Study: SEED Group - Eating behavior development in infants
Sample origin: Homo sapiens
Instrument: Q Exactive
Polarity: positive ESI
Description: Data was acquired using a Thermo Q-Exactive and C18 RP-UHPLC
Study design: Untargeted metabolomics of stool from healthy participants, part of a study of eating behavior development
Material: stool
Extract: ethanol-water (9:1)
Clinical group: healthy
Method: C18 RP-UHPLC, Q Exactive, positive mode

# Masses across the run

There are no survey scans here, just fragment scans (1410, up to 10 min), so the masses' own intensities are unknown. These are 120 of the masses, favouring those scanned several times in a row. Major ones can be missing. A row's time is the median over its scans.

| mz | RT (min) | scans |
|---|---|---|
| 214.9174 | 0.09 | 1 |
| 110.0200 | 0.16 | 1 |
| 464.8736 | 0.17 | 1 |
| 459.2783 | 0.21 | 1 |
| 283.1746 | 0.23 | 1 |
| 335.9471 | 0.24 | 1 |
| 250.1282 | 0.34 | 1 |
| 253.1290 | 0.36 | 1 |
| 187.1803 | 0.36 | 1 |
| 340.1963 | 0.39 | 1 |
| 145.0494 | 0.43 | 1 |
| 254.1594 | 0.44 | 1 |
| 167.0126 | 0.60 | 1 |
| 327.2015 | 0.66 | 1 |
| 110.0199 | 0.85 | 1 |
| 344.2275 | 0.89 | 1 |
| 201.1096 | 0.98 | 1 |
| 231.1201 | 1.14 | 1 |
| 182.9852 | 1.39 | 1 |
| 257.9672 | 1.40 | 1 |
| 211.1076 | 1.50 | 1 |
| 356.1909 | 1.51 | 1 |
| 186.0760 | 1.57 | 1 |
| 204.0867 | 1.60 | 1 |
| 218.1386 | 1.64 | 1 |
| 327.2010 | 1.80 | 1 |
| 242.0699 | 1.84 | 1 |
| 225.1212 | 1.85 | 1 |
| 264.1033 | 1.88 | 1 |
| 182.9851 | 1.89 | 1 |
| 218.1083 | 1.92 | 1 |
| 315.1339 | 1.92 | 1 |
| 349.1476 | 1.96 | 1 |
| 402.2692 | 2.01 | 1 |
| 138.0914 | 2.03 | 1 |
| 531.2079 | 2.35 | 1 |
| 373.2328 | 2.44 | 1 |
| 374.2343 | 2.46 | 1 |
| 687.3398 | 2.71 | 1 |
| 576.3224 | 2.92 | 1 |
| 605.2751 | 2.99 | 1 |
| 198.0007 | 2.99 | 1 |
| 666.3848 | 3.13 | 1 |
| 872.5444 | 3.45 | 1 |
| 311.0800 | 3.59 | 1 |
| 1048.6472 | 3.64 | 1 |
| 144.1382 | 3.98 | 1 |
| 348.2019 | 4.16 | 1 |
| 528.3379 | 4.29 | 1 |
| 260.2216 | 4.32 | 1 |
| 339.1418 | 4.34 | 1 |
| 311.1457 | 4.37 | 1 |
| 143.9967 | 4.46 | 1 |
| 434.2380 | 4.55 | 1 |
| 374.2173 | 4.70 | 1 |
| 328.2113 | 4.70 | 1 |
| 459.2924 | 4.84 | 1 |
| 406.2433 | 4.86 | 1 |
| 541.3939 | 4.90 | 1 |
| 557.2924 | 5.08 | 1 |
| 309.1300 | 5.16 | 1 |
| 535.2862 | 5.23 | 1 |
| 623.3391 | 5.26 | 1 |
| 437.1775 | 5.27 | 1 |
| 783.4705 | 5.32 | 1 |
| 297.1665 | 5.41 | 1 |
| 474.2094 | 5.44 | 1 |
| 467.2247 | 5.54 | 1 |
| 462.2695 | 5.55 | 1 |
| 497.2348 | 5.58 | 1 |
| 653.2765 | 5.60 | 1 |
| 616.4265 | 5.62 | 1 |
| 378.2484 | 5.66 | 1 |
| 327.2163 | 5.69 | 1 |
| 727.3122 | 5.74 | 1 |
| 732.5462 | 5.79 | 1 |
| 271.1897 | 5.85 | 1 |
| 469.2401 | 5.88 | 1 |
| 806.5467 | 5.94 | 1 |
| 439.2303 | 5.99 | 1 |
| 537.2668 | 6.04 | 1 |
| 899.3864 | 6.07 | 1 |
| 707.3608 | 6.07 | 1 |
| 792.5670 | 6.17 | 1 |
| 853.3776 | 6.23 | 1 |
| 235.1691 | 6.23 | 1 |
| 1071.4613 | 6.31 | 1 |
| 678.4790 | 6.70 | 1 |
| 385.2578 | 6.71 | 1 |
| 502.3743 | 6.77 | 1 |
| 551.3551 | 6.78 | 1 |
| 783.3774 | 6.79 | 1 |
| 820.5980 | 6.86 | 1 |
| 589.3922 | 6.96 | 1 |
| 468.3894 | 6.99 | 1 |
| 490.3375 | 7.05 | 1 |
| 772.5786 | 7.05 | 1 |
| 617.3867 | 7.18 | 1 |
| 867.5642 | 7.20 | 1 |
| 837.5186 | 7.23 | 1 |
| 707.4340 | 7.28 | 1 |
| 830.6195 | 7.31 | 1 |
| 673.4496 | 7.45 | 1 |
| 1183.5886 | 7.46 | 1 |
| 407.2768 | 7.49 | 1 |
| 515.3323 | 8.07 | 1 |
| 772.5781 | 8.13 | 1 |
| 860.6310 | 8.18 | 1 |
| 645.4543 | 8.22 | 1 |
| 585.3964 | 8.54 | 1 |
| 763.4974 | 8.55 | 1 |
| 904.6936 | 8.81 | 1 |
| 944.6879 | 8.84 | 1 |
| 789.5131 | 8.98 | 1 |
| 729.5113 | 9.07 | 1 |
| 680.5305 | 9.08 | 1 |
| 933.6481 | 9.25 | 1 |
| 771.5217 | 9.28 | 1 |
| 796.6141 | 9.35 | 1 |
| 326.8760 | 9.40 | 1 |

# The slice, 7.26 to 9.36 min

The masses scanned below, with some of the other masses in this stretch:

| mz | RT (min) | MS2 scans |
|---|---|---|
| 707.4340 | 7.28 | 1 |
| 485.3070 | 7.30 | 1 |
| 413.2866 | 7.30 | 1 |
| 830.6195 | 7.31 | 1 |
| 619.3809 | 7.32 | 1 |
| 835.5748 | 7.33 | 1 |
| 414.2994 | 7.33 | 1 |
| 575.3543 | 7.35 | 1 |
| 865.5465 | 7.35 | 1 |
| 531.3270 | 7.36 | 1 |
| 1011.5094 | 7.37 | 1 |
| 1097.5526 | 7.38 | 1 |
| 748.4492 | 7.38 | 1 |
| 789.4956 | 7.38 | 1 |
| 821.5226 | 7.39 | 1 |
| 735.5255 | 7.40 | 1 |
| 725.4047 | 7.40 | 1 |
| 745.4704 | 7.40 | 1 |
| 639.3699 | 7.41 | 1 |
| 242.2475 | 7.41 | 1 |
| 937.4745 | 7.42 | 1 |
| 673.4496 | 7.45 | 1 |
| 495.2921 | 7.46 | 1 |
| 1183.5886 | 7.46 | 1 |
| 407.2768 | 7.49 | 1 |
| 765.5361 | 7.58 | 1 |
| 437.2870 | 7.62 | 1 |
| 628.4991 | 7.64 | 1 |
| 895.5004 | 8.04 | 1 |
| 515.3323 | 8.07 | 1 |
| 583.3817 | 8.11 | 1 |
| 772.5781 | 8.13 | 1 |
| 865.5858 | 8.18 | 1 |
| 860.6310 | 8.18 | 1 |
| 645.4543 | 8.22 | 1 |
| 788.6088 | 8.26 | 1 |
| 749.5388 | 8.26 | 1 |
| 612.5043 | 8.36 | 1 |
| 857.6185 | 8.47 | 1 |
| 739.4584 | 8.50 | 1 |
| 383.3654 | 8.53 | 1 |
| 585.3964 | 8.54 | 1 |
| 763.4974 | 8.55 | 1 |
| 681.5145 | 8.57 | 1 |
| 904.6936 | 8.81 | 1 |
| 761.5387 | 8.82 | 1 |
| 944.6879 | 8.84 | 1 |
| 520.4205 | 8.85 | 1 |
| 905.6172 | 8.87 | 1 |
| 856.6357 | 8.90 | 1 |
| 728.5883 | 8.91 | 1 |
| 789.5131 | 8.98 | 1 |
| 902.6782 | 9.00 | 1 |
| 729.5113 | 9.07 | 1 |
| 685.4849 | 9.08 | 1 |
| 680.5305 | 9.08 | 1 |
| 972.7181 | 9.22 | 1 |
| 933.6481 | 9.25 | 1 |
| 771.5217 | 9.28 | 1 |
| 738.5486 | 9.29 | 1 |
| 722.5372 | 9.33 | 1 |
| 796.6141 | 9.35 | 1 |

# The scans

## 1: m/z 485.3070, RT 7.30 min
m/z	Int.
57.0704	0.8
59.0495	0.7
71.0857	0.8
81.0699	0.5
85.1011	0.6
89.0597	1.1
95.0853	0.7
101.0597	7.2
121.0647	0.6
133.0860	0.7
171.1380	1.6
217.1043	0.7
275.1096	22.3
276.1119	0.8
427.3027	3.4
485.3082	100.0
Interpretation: Likely formula C24H46O8 ([M+Na]+, ion C24H46NaO8+).
Ranked candidates for C24H46O8 [M+Na]+:
CCCCCCCCCCCCCC(=O)OCCOCCOCCOCCOCC(=O)O (in silico): 0.11
not listed: 0.89
Annotated peaks:
m/z 89.0597 C4H9O2+
m/z 101.0597 C5H9O2+
m/z 171.1380 C10H19O2+
m/z 275.1096 C10H20NaO7+
m/z 427.3027 C22H44NaO6+ (C2H2O2 lost)
m/z 485.3082 precursor

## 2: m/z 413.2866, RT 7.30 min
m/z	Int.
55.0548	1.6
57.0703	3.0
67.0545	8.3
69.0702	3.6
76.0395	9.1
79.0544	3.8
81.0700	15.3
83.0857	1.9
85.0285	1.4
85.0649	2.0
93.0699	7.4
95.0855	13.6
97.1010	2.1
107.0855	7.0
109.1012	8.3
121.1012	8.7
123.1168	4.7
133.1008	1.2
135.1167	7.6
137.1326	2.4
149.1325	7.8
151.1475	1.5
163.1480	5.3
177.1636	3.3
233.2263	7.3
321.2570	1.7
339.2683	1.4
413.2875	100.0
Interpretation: Ion formula probably C21H42NaO6+. Another ion of the same compound would help confirm this.
Annotated peaks:
m/z 55.0548 C4H7+
m/z 57.0703 C4H9+
m/z 67.0545 C5H7+
m/z 69.0702 C5H9+
m/z 79.0544 C6H7+
m/z 81.0700 C6H9+
m/z 83.0857 C6H11+
m/z 85.0285 C4H5O2+
m/z 85.0649 C5H9O+
m/z 93.0699 C7H9+
m/z 95.0855 C7H11+
m/z 97.1010 C7H13+
m/z 107.0855 C8H11+
m/z 109.1012 C8H13+
m/z 121.1012 C9H13+
m/z 123.1168 C9H15+
m/z 135.1167 C10H15+
m/z 137.1326 C10H17+
m/z 149.1325 C11H17+
m/z 151.1475 C11H19+
m/z 163.1480 C12H19+
m/z 177.1636 C13H21+
m/z 413.2875 precursor

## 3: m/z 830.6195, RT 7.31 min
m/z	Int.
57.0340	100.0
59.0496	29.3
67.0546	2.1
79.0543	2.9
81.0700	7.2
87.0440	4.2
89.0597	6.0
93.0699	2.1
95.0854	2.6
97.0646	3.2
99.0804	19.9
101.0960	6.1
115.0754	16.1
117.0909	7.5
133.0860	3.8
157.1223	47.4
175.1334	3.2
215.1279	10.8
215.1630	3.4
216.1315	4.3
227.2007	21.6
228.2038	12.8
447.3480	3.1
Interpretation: Ion formula probably C42H88NO14+.
Ranked candidates for C42H84O14 [M+NH4]+:
C=CCOCC(C)OCC(C)OCC(C)OCC(C)OCC(C)OCC(C)OCC(C)OCC(C)OCC(C)OCC(C)OCC(C)OCC(C)OCC(C)O (in silico): 0.08
C=CCOC(C)COC(C)COC(C)COC(C)COC(C)COC(C)COC(C)COC(C)COC(C)COC(C)COC(C)COC(C)COC(C)CO (in silico): 0.05
not listed: 0.87
Annotated peaks:
m/z 57.0340 C3H5O+
m/z 59.0496 C3H7O+
m/z 81.0700 C6H9+
m/z 87.0440 C4H7O2+
m/z 89.0597 C4H9O2+
m/z 99.0804 C6H11O+
m/z 101.0960 C6H13O+
m/z 115.0754 C6H11O2+
m/z 117.0909 C6H13O2+
m/z 157.1223 C9H17O2+
m/z 215.1279 C11H19O4+
m/z 227.2007 C14H27O2+

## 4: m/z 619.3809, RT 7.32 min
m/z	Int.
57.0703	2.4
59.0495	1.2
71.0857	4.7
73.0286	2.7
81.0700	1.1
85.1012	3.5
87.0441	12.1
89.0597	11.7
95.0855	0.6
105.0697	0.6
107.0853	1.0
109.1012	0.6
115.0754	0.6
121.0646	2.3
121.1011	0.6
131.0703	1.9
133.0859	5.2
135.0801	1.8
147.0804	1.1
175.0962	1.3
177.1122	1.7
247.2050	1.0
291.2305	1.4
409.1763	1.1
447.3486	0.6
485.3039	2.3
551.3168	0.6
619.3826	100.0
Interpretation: Low-mass fragments fit 131.0703 C6H11O3+, 121.1011 C9H13+, 121.0646 C8H9O+, 115.0754 C6H11O2+, 109.1012 C8H13+, 107.0853 C8H11+, 105.0697 C8H9+, 95.0855 C7H11+, 89.0597 C4H9O2+, 87.0441 C4H7O2+, 85.1012 C6H13+, 81.0700 C6H9+, 73.0286 C3H5O2+, 71.0857 C5H11+, 59.0495 C3H7O+, 57.0703 C4H9+. Often a marker: 89.0597 (polyethylene glycol unit); isomers are possible. Tentative formulas, best first: C35H55O9+ 0.18.

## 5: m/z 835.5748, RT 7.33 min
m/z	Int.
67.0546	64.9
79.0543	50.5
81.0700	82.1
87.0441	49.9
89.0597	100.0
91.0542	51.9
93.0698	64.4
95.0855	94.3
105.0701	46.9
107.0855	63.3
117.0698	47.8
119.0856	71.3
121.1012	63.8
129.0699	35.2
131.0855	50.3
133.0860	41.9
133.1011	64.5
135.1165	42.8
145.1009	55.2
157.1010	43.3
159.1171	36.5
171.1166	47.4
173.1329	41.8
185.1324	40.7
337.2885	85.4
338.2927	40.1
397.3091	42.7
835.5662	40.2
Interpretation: Low-mass fragments fit 173.1329 C13H17+, 171.1166 C13H15+, 159.1171 C12H15+, 157.1010 C12H13+, 145.1009 C11H13+, 135.1165 C10H15+, 131.0855 C10H11+, 129.0699 C10H9+, 121.1012 C9H13+, 119.0856 C9H11+, 117.0698 C9H9+, 107.0855 C8H11+, 105.0701 C8H9+, 95.0855 C7H11+, 93.0698 C7H9+, 91.0542 C7H7+, 89.0597 C4H9O2+, 87.0441 C4H7O2+, 81.0700 C6H9+, 79.0543 C6H7+, 67.0546 C5H7+. Often a marker: 91.0542 (benzyl or tropylium), 89.0597 (polyethylene glycol unit); isomers are possible.

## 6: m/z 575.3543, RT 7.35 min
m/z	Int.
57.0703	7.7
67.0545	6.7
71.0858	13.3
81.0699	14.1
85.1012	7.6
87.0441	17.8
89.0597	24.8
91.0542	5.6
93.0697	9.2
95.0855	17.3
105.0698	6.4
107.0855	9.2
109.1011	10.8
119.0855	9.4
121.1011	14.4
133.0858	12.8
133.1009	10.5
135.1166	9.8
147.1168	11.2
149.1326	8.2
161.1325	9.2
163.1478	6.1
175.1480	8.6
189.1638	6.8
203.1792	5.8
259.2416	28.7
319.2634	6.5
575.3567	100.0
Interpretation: Low-mass fragments fit 163.1478 C12H19+, 161.1325 C12H17+, 149.1326 C11H17+, 147.1168 C11H15+, 135.1166 C10H15+, 121.1011 C9H13+, 119.0855 C9H11+, 109.1011 C8H13+, 107.0855 C8H11+, 105.0698 C8H9+, 95.0855 C7H11+, 93.0697 C7H9+, 91.0542 C7H7+, 89.0597 C4H9O2+, 87.0441 C4H7O2+, 85.1012 C6H13+, 81.0699 C6H9+, 71.0858 C5H11+, 67.0545 C5H7+, 57.0703 C4H9+. Often a marker: 91.0542 (benzyl or tropylium), 89.0597 (polyethylene glycol unit); isomers are possible. Tentative formulas, best first: C28H51N2O10+ 0.23; C26H56O11P+ 0.12.

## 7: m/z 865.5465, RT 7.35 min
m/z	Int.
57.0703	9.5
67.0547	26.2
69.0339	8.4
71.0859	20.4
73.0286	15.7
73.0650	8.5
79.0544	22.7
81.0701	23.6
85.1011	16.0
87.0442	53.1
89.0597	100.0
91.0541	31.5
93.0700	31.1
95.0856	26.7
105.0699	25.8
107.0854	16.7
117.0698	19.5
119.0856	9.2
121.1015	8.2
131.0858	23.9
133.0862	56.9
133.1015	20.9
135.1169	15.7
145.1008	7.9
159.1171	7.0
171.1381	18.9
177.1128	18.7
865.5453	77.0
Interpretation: Likely formula C42H82O16 ([M+Na]+, ion C42H82NaO16+). Another ion of the same compound would help confirm this.
Annotated peaks:
m/z 57.0703 C4H9+
m/z 67.0547 C5H7+
m/z 69.0339 C4H5O+
m/z 71.0859 C5H11+
m/z 73.0286 C3H5O2+
m/z 73.0650 C4H9O+
m/z 79.0544 C6H7+
m/z 81.0701 C6H9+
m/z 85.1011 C6H13+
m/z 87.0442 C4H7O2+
m/z 89.0597 C4H9O2+
m/z 91.0541 C7H7+
m/z 93.0700 C7H9+
m/z 95.0856 C7H11+
m/z 105.0699 C8H9+
m/z 107.0854 C8H11+
m/z 117.0698 C9H9+
m/z 119.0856 C9H11+
m/z 121.1015 C9H13+
m/z 131.0858 C10H11+
m/z 135.1169 C10H15+
m/z 145.1008 C11H13+
m/z 159.1171 C12H15+
m/z 171.1381 C10H19O2+
m/z 177.1128 C8H17O4+
m/z 865.5453 precursor

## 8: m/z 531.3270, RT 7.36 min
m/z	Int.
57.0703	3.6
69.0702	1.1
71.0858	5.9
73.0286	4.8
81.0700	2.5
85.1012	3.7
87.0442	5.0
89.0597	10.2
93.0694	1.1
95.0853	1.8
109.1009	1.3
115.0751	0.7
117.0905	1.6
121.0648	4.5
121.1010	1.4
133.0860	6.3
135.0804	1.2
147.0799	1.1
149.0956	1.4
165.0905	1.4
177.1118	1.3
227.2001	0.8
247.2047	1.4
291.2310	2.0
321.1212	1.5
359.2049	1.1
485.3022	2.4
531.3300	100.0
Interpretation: Low-mass fragments fit 135.0804 C9H11O+, 121.1010 C9H13+, 121.0648 C8H9O+, 115.0751 C6H11O2+, 109.1009 C8H13+, 95.0853 C7H11+, 93.0694 C7H9+, 89.0597 C4H9O2+, 87.0442 C4H7O2+, 85.1012 C6H13+, 81.0700 C6H9+, 73.0286 C3H5O2+, 71.0858 C5H11+, 69.0702 C5H9+, 57.0703 C4H9+. Often a marker: 89.0597 (polyethylene glycol unit); isomers are possible.

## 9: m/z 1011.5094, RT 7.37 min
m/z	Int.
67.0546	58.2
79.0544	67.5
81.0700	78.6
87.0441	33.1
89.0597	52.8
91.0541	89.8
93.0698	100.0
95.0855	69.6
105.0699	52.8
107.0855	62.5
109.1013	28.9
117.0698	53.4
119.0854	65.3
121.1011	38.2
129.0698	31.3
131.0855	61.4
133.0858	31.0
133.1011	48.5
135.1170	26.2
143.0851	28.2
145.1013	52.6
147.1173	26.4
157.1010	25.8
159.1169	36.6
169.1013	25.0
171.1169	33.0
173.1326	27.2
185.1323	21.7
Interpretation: Ion formula probably C49H80NaO20+. Another ion of the same compound would help confirm this.
Annotated peaks:
m/z 67.0546 C5H7+
m/z 79.0544 C6H7+
m/z 81.0700 C6H9+
m/z 87.0441 C4H7O2+
m/z 89.0597 C4H9O2+
m/z 91.0541 C7H7+
m/z 93.0698 C7H9+
m/z 95.0855 C7H11+
m/z 105.0699 C8H9+
m/z 107.0855 C8H11+
m/z 109.1013 C8H13+
m/z 117.0698 C9H9+
m/z 119.0854 C9H11+
m/z 121.1011 C9H13+
m/z 129.0698 C10H9+
m/z 131.0855 C10H11+
m/z 135.1170 C10H15+
m/z 143.0851 C11H11+
m/z 145.1013 C11H13+
m/z 147.1173 C11H15+
m/z 157.1010 C12H13+
m/z 159.1169 C12H15+
m/z 169.1013 C13H13+
m/z 171.1169 C13H15+
m/z 173.1326 C13H17+
m/z 185.1323 C14H17+

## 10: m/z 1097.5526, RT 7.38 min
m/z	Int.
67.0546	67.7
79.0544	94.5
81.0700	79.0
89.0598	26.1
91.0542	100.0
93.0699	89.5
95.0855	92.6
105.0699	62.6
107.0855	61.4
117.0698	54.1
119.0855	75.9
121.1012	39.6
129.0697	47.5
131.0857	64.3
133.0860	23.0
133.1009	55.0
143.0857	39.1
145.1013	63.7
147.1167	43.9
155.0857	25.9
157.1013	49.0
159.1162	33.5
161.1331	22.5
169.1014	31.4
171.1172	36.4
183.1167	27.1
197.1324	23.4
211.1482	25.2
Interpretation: Low-mass fragments fit 171.1172 C13H15+, 169.1014 C13H13+, 161.1331 C12H17+, 159.1162 C12H15+, 157.1013 C12H13+, 155.0857 C12H11+, 147.1167 C11H15+, 145.1013 C11H13+, 143.0857 C11H11+, 131.0857 C10H11+, 129.0697 C10H9+, 121.1012 C9H13+, 119.0855 C9H11+, 117.0698 C9H9+, 107.0855 C8H11+, 105.0699 C8H9+, 95.0855 C7H11+, 93.0699 C7H9+, 91.0542 C7H7+, 89.0598 C4H9O2+, 81.0700 C6H9+, 79.0544 C6H7+, 67.0546 C5H7+. Often a marker: 91.0542 (benzyl or tropylium), 89.0598 (polyethylene glycol unit); isomers are possible.

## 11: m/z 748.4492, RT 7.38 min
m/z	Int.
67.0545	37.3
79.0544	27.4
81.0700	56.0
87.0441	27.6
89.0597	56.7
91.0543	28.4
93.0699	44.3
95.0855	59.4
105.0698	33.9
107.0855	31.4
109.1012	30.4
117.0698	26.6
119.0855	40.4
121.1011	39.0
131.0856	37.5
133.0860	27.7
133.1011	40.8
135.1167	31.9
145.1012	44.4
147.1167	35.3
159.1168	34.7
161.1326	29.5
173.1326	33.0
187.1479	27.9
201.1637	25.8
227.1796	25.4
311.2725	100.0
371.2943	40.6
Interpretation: Low-mass fragments fit 173.1326 C13H17+, 161.1326 C12H17+, 159.1168 C12H15+, 147.1167 C11H15+, 145.1012 C11H13+, 135.1167 C10H15+, 131.0856 C10H11+, 121.1011 C9H13+, 119.0855 C9H11+, 117.0698 C9H9+, 109.1012 C8H13+, 107.0855 C8H11+, 105.0698 C8H9+, 95.0855 C7H11+, 93.0699 C7H9+, 91.0543 C7H7+, 89.0597 C4H9O2+, 87.0441 C4H7O2+, 81.0700 C6H9+, 79.0544 C6H7+, 67.0545 C5H7+. Often a marker: 91.0543 (benzyl or tropylium), 89.0597 (polyethylene glycol unit); isomers are possible. Tentative formulas, best first: C37H66NO14+ 0.16.

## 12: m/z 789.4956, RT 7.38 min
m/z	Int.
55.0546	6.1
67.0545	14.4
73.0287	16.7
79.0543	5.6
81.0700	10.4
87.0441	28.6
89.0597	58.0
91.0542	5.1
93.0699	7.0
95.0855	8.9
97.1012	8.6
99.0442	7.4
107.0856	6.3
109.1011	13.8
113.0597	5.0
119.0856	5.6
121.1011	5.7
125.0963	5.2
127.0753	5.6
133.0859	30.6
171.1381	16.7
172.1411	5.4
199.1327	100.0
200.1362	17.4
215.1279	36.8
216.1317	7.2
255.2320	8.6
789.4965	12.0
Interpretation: Likely formula C39H74O14 ([M+Na]+, ion C39H74NaO14+). Another ion of the same compound would help confirm this.
Annotated peaks:
m/z 55.0546 C4H7+
m/z 67.0545 C5H7+
m/z 73.0287 C3H5O2+
m/z 79.0543 C6H7+
m/z 81.0700 C6H9+
m/z 87.0441 C4H7O2+
m/z 89.0597 C4H9O2+
m/z 91.0542 C7H7+
m/z 93.0699 C7H9+
m/z 95.0855 C7H11+
m/z 97.1012 C7H13+
m/z 99.0442 C5H7O2+
m/z 107.0856 C8H11+
m/z 109.1011 C8H13+
m/z 113.0597 C6H9O2+
m/z 119.0856 C9H11+
m/z 121.1011 C9H13+
m/z 125.0963 C8H13O+
m/z 127.0753 C7H11O2+
m/z 171.1381 C10H19O2+
m/z 199.1327 C11H19O3+
m/z 215.1279 C11H19O4+
m/z 255.2320 C16H31O2+
m/z 789.4965 precursor

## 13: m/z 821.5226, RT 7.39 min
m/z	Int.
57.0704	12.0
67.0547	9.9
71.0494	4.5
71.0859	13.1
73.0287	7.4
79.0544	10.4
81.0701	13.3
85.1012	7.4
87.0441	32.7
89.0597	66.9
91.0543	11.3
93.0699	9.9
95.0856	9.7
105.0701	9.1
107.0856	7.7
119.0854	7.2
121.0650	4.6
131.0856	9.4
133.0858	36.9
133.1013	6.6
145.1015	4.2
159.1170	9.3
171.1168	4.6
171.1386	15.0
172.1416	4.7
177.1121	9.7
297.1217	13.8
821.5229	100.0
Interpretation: Tentatively CCCCCCCC(=O)OCCOCCOCCOCCOCCOCCOCCOCCOCCOCCOCCOCCOC(=O)CCCCCCC or a related isomer (C40H78O15, [M+Na]+). Another ion of the same compound would help confirm this.
Annotated peaks:
m/z 57.0704 C4H9+
m/z 67.0547 C5H7+
m/z 71.0494 C4H7O+
m/z 71.0859 C5H11+
m/z 73.0287 C3H5O2+
m/z 79.0544 C6H7+
m/z 81.0701 C6H9+
m/z 85.1012 C6H13+
m/z 87.0441 C4H7O2+
m/z 89.0597 C4H9O2+
m/z 91.0543 C7H7+
m/z 93.0699 C7H9+
m/z 95.0856 C7H11+
m/z 105.0701 C8H9+
m/z 107.0856 C8H11+
m/z 119.0854 C9H11+
m/z 121.0650 C8H9O+
m/z 131.0856 C10H11+
m/z 145.1015 C11H13+
m/z 159.1170 C12H15+
m/z 171.1168 C13H15+
m/z 171.1386 C10H19O2+
m/z 177.1121 C8H17O4+
m/z 821.5229 precursor

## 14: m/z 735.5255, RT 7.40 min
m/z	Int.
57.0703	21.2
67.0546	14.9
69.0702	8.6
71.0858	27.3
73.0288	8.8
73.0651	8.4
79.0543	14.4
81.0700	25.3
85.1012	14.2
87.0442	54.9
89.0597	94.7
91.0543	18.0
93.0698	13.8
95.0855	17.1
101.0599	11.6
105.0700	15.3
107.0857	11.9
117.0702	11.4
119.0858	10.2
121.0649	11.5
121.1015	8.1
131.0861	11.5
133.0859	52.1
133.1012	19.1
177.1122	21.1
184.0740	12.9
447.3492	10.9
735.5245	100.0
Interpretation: Tentative formulas, best first: C39H75O12+ 0.59; C40H71N4O8+ 0.08. Top candidate: [M+H]+ of C39H74O12. Assuming C39H75O12+: assigned ions: 177.1122 C8H17O4+, 131.0861 C10H11+, 121.1015 C9H13+, 121.0649 C8H9O+, 119.0858 C9H11+, 117.0702 C9H9+, 107.0857 C8H11+, 105.0700 C8H9+, 101.0599 C5H9O2+, 95.0855 C7H11+, 93.0698 C7H9+, 91.0543 C7H7+, 89.0597 C4H9O2+, 87.0442 C4H7O2+, 85.1012 C6H13+, 81.0700 C6H9+, 79.0543 C6H7+, 73.0651 C4H9O+, 73.0288 C3H5O2+, 71.0858 C5H11+, 69.0702 C5H9+, 67.0546 C5H7+, 57.0703 C4H9+.

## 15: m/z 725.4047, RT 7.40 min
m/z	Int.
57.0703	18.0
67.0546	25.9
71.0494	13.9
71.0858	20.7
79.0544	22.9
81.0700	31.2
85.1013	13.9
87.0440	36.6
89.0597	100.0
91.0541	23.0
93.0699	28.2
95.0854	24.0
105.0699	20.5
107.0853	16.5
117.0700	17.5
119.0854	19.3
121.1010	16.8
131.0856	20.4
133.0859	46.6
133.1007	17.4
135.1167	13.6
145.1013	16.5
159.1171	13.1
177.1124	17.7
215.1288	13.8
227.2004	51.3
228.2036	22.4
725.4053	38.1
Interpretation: Low-mass fragments fit 159.1171 C12H15+, 145.1013 C11H13+, 135.1167 C10H15+, 131.0856 C10H11+, 121.1010 C9H13+, 119.0854 C9H11+, 117.0700 C9H9+, 107.0853 C8H11+, 105.0699 C8H9+, 95.0854 C7H11+, 93.0699 C7H9+, 91.0541 C7H7+, 89.0597 C4H9O2+, 87.0440 C4H7O2+, 85.1013 C6H13+, 81.0700 C6H9+, 79.0544 C6H7+, 71.0858 C5H11+, 71.0494 C4H7O+, 67.0546 C5H7+, 57.0703 C4H9+. Often a marker: 91.0541 (benzyl or tropylium), 89.0597 (polyethylene glycol unit); isomers are possible.

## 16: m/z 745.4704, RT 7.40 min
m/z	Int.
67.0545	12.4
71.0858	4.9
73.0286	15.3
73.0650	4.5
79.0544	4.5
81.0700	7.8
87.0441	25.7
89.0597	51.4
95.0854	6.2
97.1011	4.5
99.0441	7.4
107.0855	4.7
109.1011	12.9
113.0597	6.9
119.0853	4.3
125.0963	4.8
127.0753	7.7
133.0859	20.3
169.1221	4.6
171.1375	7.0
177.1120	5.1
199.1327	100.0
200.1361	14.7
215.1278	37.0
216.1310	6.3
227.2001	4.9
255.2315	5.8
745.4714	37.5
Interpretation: Likely formula C37H70O13 ([M+Na]+, ion C37H70NaO13+). Another ion of the same compound would help confirm this.
Annotated peaks:
m/z 67.0545 C5H7+
m/z 71.0858 C5H11+
m/z 73.0286 C3H5O2+
m/z 73.0650 C4H9O+
m/z 79.0544 C6H7+
m/z 81.0700 C6H9+
m/z 87.0441 C4H7O2+
m/z 89.0597 C4H9O2+
m/z 95.0854 C7H11+
m/z 97.1011 C7H13+
m/z 99.0441 C5H7O2+
m/z 107.0855 C8H11+
m/z 109.1011 C8H13+
m/z 113.0597 C6H9O2+
m/z 119.0853 C9H11+
m/z 125.0963 C8H13O+
m/z 127.0753 C7H11O2+
m/z 169.1221 C10H17O2+
m/z 171.1375 C10H19O2+
m/z 177.1120 C8H17O4+
m/z 199.1327 C11H19O3+
m/z 215.1278 C11H19O4+
m/z 227.2001 C14H27O2+
m/z 255.2315 C16H31O2+
m/z 745.4714 precursor

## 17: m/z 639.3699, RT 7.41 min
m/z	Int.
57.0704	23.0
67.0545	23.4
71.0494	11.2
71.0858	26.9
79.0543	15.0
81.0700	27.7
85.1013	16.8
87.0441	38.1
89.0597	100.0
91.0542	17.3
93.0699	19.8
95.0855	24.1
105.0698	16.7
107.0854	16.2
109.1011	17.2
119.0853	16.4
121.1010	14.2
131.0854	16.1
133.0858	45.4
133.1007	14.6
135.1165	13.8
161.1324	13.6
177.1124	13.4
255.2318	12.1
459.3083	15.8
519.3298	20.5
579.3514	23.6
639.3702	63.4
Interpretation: Precursor loses C6H12O6 to 459.3083. Low-mass fragments fit 161.1324 C12H17+, 135.1165 C10H15+, 131.0854 C10H11+, 121.1010 C9H13+, 119.0853 C9H11+, 109.1011 C8H13+, 107.0854 C8H11+, 105.0698 C8H9+, 95.0855 C7H11+, 93.0699 C7H9+, 91.0542 C7H7+, 89.0597 C4H9O2+, 87.0441 C4H7O2+, 85.1013 C6H13+, 81.0700 C6H9+, 79.0543 C6H7+, 71.0858 C5H11+, 71.0494 C4H7O+, 67.0545 C5H7+, 57.0704 C4H9+. Often a marker: 91.0542 (benzyl or tropylium), 89.0597 (polyethylene glycol unit); isomers are possible. Tentative formulas, best first: C32H56NaO11+ 0.19.

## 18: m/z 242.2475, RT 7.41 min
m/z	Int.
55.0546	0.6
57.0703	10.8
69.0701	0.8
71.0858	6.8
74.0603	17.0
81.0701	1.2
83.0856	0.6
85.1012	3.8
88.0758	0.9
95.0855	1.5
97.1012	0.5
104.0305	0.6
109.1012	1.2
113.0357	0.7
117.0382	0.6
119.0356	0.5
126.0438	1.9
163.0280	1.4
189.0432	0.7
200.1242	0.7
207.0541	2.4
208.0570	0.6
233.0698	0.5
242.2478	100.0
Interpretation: Likely formula C15H31NO ([M+H]+, ion C15H32NO+).
Annotated peaks:
m/z 57.0703 C4H9+ (C11H23NO lost)
m/z 69.0701 C5H9+ (C10H23NO lost)
m/z 71.0858 C5H11+ (C10H21NO lost)
m/z 74.0603 C3H8NO+ (C12H24 lost)
m/z 81.0701 C6H9+
m/z 85.1012 C6H13+ (C9H19NO lost)
m/z 88.0758 C4H10NO+ (C11H22 lost)
m/z 95.0855 C7H11+
m/z 109.1012 C8H13+
m/z 242.2478 precursor

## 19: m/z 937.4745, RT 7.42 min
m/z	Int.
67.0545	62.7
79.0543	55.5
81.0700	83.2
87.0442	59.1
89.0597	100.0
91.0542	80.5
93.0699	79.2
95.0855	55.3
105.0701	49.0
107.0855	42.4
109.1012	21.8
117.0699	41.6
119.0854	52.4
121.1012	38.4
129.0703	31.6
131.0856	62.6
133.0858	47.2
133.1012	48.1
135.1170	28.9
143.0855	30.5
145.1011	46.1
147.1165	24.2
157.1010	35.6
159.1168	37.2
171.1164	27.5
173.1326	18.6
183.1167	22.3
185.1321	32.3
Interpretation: Low-mass fragments fit 173.1326 C13H17+, 171.1164 C13H15+, 159.1168 C12H15+, 157.1010 C12H13+, 147.1165 C11H15+, 145.1011 C11H13+, 143.0855 C11H11+, 135.1170 C10H15+, 131.0856 C10H11+, 129.0703 C10H9+, 121.1012 C9H13+, 119.0854 C9H11+, 117.0699 C9H9+, 109.1012 C8H13+, 107.0855 C8H11+, 105.0701 C8H9+, 95.0855 C7H11+, 93.0699 C7H9+, 91.0542 C7H7+, 89.0597 C4H9O2+, 87.0442 C4H7O2+, 81.0700 C6H9+, 79.0543 C6H7+, 67.0545 C5H7+. Often a marker: 91.0542 (benzyl or tropylium), 89.0597 (polyethylene glycol unit); isomers are possible.

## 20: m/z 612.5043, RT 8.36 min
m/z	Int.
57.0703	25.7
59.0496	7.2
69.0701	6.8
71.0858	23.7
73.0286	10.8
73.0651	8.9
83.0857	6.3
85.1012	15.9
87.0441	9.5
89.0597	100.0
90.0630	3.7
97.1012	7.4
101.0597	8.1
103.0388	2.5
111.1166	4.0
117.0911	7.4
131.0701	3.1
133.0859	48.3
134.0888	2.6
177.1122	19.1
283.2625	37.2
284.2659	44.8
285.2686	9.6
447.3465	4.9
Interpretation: Likely formula C32H66O9 ([M+NH4]+, ion C32H70NO9+).
Ranked candidates for C32H66O9 [M+NH4]+:
CCCCCCCCCCCCCCCCOCCOCCOCCOCCOCCOCCOCCOCCO: 0.43
not listed: 0.57
Annotated peaks:
m/z 57.0703 C4H9+
m/z 59.0496 C3H7O+
m/z 69.0701 C5H9+
m/z 71.0858 C5H11+
m/z 73.0286 C3H5O2+
m/z 73.0651 C4H9O+
m/z 83.0857 C6H11+
m/z 85.1012 C6H13+
m/z 87.0441 C4H7O2+
m/z 97.1012 C7H13+
m/z 101.0597 C5H9O2+
m/z 111.1166 C8H15+
m/z 117.0911 C6H13O2+
m/z 283.2625 C18H35O2+

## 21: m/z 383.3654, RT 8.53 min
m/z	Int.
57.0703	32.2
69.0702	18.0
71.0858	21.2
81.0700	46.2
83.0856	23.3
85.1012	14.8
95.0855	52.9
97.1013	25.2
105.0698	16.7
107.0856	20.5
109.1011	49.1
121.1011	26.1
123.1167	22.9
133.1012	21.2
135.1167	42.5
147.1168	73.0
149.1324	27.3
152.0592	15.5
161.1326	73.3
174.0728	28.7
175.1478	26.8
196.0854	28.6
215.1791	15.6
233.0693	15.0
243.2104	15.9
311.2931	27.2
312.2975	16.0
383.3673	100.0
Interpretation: Ion formula C28H47+; adduct and structure open. Likely class: Steroids and steroid derivatives.
Ranked candidates:
Campesterol, CC(C)C(C)CCC(C)C1CCC2C3CC=C4CC(O)CCC4(C)C3CCC12C as [M+H-H2O]+: 0.26
6alpha-hydroxycampestanol, CC(C)C(C)CCC(C)C1CCC2C3CC(O)C4CC(O)CCC4(C)C3CCC12C as [M+H-2H2O]+: 0.04
not listed: 0.70
Annotated peaks:
m/z 57.0703 C4H9+
m/z 69.0702 C5H9+
m/z 71.0858 C5H11+
m/z 81.0700 C6H9+
m/z 83.0856 C6H11+
m/z 85.1012 C6H13+
m/z 95.0855 C7H11+
m/z 97.1013 C7H13+
m/z 105.0698 C8H9+
m/z 107.0856 C8H11+
m/z 109.1011 C8H13+
m/z 121.1011 C9H13+
m/z 123.1167 C9H15+
m/z 135.1167 C10H15+
m/z 147.1168 C11H15+
m/z 149.1324 C11H17+
m/z 161.1326 C12H17+
m/z 175.1478 C13H19+
m/z 215.1791 C16H23+ (C12H24 lost)
m/z 243.2104 C18H27+ (C10H20 lost)
m/z 383.3673 precursor

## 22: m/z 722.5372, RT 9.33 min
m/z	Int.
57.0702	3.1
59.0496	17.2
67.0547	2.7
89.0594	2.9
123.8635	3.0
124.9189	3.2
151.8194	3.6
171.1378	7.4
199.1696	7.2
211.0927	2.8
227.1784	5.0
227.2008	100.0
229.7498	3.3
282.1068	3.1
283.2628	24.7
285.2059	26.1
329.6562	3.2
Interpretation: Low-mass fragments fit 171.1378 C10H19O2+, 59.0496 C3H7O+. Tentative formulas, best first: C45H72NO6+ 0.10.

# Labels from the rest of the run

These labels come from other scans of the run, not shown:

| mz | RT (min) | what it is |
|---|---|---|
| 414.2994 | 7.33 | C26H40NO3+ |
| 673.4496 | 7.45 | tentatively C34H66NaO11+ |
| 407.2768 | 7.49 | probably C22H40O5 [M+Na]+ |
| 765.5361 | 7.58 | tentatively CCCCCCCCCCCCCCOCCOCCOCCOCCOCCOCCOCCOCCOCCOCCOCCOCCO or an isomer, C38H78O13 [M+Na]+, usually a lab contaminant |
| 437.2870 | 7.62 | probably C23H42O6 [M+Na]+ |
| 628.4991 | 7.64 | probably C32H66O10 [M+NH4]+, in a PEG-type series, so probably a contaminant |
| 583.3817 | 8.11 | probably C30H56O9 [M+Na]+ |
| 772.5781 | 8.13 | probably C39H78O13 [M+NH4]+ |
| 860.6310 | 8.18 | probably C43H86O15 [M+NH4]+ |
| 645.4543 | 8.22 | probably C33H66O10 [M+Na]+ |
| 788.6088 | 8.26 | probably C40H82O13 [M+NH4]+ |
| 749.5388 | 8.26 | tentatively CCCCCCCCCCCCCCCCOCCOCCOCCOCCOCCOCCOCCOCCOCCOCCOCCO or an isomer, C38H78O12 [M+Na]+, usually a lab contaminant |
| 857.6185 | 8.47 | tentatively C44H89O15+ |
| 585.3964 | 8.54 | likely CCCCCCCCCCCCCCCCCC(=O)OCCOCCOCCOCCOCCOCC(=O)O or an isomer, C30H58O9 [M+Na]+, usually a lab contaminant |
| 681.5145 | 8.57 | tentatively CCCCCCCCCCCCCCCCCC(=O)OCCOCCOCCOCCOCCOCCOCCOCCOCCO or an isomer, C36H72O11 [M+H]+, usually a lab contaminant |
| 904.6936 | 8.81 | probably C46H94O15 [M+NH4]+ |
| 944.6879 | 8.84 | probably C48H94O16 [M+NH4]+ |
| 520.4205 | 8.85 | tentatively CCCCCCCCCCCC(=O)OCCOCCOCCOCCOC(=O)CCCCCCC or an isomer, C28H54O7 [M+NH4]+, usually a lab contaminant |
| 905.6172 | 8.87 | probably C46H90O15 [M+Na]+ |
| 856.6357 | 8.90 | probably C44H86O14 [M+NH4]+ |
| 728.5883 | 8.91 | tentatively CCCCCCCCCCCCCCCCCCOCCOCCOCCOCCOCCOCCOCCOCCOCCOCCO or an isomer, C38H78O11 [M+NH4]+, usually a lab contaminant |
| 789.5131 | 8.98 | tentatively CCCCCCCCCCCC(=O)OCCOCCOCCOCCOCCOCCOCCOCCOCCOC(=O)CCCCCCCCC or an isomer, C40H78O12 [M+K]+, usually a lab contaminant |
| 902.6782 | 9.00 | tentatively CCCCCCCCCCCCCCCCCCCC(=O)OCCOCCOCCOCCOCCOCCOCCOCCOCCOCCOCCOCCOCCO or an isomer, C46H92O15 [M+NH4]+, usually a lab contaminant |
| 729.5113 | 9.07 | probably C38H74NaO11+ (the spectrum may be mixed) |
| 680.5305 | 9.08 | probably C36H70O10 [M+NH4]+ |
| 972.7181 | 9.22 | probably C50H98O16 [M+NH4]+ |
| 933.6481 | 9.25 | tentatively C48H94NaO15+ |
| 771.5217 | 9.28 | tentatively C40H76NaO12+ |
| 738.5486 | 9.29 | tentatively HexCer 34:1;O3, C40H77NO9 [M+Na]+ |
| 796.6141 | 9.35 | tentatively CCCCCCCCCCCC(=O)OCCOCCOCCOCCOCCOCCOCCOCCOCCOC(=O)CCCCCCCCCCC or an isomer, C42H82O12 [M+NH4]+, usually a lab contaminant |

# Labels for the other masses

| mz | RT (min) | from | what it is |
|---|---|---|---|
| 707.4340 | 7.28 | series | probably a PEG-type polymer or detergent, in a series 44.026 Da apart in neutral mass |
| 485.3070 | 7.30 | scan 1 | probably C24H46O8 [M+Na]+ |
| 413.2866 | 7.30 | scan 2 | tentatively C21H42NaO6+ |
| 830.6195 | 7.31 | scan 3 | tentatively C42H88NO14+ |
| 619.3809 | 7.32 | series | probably a PEG-type polymer or detergent, in a series 44.026 Da apart in neutral mass |
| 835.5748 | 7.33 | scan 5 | unknown |
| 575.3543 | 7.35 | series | probably a PEG-type polymer or detergent, in a series 44.026 Da apart in neutral mass |
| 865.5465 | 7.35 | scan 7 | probably C42H82O16 [M+Na]+ |
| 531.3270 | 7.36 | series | probably a PEG-type polymer or detergent, in a series 44.026 Da apart in neutral mass |
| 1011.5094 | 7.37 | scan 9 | tentatively C49H80NaO20+ |
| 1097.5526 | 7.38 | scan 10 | unknown |
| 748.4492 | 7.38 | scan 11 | unknown |
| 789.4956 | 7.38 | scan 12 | probably C39H74O14 [M+Na]+, in a PEG-type series, so probably a contaminant |
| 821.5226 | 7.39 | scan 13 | tentatively CCCCCCCC(=O)OCCOCCOCCOCCOCCOCCOCCOCCOCCOCCOCCOCCOC(=O)CCCCCCC or an isomer, C40H78O15 [M+Na]+, usually a lab contaminant |
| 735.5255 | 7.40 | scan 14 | unknown |
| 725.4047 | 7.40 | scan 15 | unknown |
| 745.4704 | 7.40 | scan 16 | probably C37H70O13 [M+Na]+, in a PEG-type series, so probably a contaminant |
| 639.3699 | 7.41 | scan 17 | unknown |
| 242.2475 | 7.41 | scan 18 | probably C15H31NO [M+H]+ |
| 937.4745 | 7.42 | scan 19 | unknown |
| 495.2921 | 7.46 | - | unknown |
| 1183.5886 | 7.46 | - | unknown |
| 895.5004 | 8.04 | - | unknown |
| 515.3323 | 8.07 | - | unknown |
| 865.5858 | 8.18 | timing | probably [M+Na]+ of the molecule that gives 860.6310 (C43H86O15) |
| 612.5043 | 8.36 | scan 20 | probably C32H66O9 [M+NH4]+ |
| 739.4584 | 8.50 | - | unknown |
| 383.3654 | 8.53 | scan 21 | C28H47+ |
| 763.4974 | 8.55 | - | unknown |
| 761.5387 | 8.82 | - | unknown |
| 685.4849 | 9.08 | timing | probably [M+Na]+ of the molecule that gives 680.5305 (C36H70O10) |
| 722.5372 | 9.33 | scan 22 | unknown |

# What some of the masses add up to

- At 8.18 min, 2 masses probably come from one molecule, C43H86O15: 860.6310 [M+NH4]+ and 865.5858 [M+Na]+.
- At 9.08 min, 2 masses probably come from one molecule, C36H70O10: 680.5305 [M+NH4]+ and 685.4849 [M+Na]+.